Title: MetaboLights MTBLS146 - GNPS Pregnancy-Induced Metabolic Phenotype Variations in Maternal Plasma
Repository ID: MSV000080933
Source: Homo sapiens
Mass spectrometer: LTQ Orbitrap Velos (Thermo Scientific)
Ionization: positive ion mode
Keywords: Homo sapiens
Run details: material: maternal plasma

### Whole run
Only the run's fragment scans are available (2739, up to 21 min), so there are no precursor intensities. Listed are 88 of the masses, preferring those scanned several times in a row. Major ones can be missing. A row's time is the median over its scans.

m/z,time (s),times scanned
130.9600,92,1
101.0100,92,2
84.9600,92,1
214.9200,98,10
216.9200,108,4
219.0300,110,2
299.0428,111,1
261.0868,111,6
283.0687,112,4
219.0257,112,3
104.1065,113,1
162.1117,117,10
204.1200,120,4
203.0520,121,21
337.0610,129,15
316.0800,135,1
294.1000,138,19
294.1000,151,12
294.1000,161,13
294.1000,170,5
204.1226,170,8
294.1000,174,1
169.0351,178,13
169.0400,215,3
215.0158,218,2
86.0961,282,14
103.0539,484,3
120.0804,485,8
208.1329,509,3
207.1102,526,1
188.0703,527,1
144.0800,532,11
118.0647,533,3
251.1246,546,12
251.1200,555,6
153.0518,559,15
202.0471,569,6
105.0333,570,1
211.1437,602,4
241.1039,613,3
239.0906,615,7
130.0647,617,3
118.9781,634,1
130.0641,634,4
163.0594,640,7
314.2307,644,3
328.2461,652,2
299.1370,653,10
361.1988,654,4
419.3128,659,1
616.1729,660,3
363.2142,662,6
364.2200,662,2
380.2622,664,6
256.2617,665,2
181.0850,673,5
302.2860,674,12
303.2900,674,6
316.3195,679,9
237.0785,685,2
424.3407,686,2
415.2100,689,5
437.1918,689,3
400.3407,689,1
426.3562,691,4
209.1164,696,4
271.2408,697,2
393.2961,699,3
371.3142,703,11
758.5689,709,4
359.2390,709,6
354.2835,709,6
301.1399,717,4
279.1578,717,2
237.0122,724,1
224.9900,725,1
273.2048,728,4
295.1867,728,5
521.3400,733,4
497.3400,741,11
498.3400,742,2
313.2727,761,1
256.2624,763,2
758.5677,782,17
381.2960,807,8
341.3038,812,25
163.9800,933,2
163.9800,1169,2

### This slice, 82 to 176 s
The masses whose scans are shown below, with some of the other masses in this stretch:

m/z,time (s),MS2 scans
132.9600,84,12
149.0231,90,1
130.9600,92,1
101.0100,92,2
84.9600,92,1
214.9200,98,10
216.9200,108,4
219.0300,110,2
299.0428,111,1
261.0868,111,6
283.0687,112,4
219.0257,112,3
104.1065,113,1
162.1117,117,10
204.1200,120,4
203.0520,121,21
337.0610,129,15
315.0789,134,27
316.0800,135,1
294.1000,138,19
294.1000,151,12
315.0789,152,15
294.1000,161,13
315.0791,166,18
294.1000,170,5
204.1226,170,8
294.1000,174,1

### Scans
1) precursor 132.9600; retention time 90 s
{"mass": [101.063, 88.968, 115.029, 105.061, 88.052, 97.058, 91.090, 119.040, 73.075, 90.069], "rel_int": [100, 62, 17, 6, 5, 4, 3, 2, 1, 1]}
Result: Reads as inorganic or metal-containing ion. A better scan would help confirm this.

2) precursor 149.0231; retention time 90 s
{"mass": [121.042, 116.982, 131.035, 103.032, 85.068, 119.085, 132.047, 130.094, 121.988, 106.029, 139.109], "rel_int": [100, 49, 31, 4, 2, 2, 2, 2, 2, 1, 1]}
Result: Ion formula probably C8H5O3+. A better scan would help confirm this. Some main peaks are unassigned, so the spectrum may be mixed.

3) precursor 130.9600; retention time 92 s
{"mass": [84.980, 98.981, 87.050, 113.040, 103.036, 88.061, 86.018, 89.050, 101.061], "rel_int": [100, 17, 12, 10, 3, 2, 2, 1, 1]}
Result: Reads as inorganic or metal-containing ion. A better scan would help confirm this.

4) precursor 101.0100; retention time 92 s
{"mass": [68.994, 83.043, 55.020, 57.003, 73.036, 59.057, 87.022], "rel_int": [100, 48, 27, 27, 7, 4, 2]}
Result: Reads as inorganic or metal-containing ion. A better scan would help confirm this.

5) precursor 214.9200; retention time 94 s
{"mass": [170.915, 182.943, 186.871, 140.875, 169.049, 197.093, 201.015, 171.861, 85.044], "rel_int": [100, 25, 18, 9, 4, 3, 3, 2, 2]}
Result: Reads as inorganic or metal-containing ion. A better scan would help confirm this.

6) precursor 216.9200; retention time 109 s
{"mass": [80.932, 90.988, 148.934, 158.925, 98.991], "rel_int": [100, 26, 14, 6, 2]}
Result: Reads as inorganic or metal-containing ion.

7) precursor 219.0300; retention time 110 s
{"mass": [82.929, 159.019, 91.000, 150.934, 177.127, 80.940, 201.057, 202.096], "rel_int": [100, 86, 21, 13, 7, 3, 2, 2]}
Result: Reads as inorganic or metal-containing ion. A better scan would help confirm this.

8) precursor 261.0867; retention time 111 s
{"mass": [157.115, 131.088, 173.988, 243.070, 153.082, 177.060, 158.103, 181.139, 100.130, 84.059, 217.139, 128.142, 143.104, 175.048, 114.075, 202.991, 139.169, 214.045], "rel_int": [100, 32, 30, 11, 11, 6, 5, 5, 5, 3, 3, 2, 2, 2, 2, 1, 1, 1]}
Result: The ion is C8H18N2NaO4S+. A better scan would help confirm this.

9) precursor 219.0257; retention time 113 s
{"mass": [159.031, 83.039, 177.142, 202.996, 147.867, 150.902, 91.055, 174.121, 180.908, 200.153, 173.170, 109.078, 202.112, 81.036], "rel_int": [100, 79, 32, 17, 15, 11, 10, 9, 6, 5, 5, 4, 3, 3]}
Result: Reads as inorganic or metal-containing ion. A better scan would help confirm this.

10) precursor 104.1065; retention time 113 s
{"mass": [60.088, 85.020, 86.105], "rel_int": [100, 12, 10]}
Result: Ion formula probably C5H14NO+. A better scan would help confirm this. Some main peaks are unassigned, so the spectrum may be mixed.

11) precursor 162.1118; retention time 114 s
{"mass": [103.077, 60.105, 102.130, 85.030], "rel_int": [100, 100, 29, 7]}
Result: Ion formula probably C7H16NO3+. A better scan would help confirm this. Some main peaks are unassigned, so the spectrum may be mixed.

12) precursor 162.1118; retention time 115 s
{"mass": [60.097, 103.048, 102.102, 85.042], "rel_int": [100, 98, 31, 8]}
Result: Ion formula probably C7H16NO3+. A better scan would help confirm this. Some main peaks are unassigned, so the spectrum may be mixed.

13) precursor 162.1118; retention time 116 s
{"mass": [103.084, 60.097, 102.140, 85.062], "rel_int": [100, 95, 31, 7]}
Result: Ion formula probably C7H16NO3+. A better scan would help confirm this. Some main peaks are unassigned, so the spectrum may be mixed.

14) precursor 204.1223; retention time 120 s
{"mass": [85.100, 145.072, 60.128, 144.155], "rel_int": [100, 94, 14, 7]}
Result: The ion is C9H18NO4+. A better scan would help confirm this. Some main peaks are unassigned, so the spectrum may be mixed.

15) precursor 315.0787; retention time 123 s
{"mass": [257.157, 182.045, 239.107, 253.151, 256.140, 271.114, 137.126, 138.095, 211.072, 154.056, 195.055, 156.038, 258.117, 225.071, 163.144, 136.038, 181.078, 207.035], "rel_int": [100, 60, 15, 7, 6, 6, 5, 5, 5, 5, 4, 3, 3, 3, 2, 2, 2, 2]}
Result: Ion formula probably C10H16N2NaO8+. A better scan would help confirm this. Some main peaks are unassigned, so the spectrum may be mixed.

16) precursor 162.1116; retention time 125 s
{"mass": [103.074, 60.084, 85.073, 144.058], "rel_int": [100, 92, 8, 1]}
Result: Ion formula probably C7H16NO3+. A better scan would help confirm this.
Peak formulas, by exact mass: m/z 103.074 C5H11O2+ (C2H5NO lost)

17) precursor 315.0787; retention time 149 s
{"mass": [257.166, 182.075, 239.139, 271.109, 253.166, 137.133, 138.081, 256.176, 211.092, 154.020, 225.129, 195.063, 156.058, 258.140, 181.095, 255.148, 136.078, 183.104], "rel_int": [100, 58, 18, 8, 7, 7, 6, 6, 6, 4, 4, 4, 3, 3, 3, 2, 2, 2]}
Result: Ion formula probably C10H16N2NaO8+. A better scan would help confirm this. Some main peaks are unassigned, so the spectrum may be mixed.

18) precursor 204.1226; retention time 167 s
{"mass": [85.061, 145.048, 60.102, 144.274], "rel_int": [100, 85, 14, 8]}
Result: Ion formula probably C9H18NO4+. A better scan would help confirm this. Some main peaks are unassigned, so the spectrum may be mixed.

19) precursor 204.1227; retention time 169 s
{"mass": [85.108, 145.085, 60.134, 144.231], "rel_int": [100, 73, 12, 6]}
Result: Ion formula probably C9H18NO4+. A better scan would help confirm this. Some main peaks are unassigned, so the spectrum may be mixed.

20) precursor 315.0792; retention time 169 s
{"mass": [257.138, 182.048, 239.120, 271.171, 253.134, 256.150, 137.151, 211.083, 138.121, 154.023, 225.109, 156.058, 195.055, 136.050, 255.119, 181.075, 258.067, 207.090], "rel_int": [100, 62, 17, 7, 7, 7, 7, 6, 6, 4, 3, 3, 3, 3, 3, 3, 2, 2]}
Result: The ion is C10H16N2NaO8+. A better scan would help confirm this. Some main peaks are unassigned, so the spectrum may be mixed.

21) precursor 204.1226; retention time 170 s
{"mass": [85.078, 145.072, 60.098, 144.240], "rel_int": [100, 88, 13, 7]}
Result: Ion formula probably C9H18NO4+. A better scan would help confirm this. Some main peaks are unassigned, so the spectrum may be mixed.

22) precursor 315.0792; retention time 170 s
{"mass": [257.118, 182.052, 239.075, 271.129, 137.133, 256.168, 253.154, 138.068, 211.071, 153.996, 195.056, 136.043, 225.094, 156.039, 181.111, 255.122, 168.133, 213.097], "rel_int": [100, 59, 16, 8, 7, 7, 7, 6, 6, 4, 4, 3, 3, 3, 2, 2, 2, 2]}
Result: The ion is C10H16N2NaO8+. A better scan would help confirm this. Some main peaks are unassigned, so the spectrum may be mixed.

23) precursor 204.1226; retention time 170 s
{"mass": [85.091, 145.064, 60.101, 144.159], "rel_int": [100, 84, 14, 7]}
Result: Ion formula probably C9H18NO4+. A better scan would help confirm this. Some main peaks are unassigned, so the spectrum may be mixed.

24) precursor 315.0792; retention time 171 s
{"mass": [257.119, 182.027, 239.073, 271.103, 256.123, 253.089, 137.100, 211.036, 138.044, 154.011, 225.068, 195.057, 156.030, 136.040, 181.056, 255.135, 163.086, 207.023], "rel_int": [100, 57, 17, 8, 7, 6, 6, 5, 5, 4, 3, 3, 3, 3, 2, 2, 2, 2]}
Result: Ion formula probably C10H16N2NaO8+. A better scan would help confirm this. Some main peaks are unassigned, so the spectrum may be mixed.

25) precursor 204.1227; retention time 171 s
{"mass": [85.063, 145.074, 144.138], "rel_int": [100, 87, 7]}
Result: Ion formula probably C9H18NO4+. A better scan would help confirm this. Some main peaks are unassigned, so the spectrum may be mixed.

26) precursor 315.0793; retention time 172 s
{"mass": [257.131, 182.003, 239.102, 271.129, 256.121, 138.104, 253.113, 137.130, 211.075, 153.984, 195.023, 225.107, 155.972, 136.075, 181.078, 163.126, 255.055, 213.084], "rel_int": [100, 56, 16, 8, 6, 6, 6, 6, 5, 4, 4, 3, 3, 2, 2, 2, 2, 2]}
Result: Ion formula probably C10H16N2NaO8+. A better scan would help confirm this. Some main peaks are unassigned, so the spectrum may be mixed.

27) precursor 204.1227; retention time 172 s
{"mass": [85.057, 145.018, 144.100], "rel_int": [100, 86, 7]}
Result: Ion formula probably C9H18NO4+. A better scan would help confirm this. Some main peaks are unassigned, so the spectrum may be mixed.

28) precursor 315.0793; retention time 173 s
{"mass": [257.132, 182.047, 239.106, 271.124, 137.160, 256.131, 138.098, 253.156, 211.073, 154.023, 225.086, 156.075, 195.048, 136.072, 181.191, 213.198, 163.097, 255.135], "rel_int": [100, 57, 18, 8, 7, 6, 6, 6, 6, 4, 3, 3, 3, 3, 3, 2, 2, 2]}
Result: Ion formula probably C10H16N2NaO8+. Some main peaks are unassigned, so the spectrum may be mixed.

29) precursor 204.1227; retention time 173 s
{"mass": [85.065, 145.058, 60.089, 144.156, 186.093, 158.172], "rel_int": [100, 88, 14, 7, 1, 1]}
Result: Ion formula probably C9H18NO4+. A better scan would help confirm this. Some main peaks are unassigned, so the spectrum may be mixed.

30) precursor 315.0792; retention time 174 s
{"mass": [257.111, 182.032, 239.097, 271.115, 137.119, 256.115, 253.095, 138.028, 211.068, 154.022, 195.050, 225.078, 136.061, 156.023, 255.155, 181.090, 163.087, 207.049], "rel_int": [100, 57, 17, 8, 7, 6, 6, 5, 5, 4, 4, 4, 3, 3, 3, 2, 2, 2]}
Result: Ion formula probably C10H16N2NaO8+. A better scan would help confirm this. Some main peaks are unassigned, so the spectrum may be mixed.

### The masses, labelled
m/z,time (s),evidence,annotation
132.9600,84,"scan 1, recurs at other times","probably an inorganic or metal-containing ion (perhaps background, or a peak's tail)"
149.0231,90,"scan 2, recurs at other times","tentatively C8H5O3+ (the spectrum may be mixed) (perhaps background, or a peak's tail)"
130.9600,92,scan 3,probably an inorganic or metal-containing ion
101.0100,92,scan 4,probably an inorganic or metal-containing ion
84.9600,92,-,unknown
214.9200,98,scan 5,probably an inorganic or metal-containing ion
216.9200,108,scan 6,probably an inorganic or metal-containing ion
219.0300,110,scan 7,probably an inorganic or metal-containing ion
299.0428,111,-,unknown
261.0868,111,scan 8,probably C8H18N2NaO4S+
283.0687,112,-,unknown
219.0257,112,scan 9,probably an inorganic or metal-containing ion
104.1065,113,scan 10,tentatively C5H14NO+ (the spectrum may be mixed)
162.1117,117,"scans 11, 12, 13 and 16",tentatively C7H16NO3+ (the spectrum may be mixed)
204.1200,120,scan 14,probably C9H18NO4+ (the spectrum may be mixed)
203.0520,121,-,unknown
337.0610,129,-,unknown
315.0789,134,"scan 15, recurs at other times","tentatively C10H16N2NaO8+ (the spectrum may be mixed) (perhaps background, or a peak's tail)"
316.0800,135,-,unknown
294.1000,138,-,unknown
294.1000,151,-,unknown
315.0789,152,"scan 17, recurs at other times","tentatively C10H16N2NaO8+ (the spectrum may be mixed) (perhaps background, or a peak's tail)"
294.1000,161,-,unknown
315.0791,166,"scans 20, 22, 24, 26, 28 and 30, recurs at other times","probably C10H16N2NaO8+ (the spectrum may be mixed) (perhaps background, or a peak's tail)"
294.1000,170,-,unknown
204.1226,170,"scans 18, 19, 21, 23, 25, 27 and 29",tentatively C9H18NO4+ (the spectrum may be mixed)
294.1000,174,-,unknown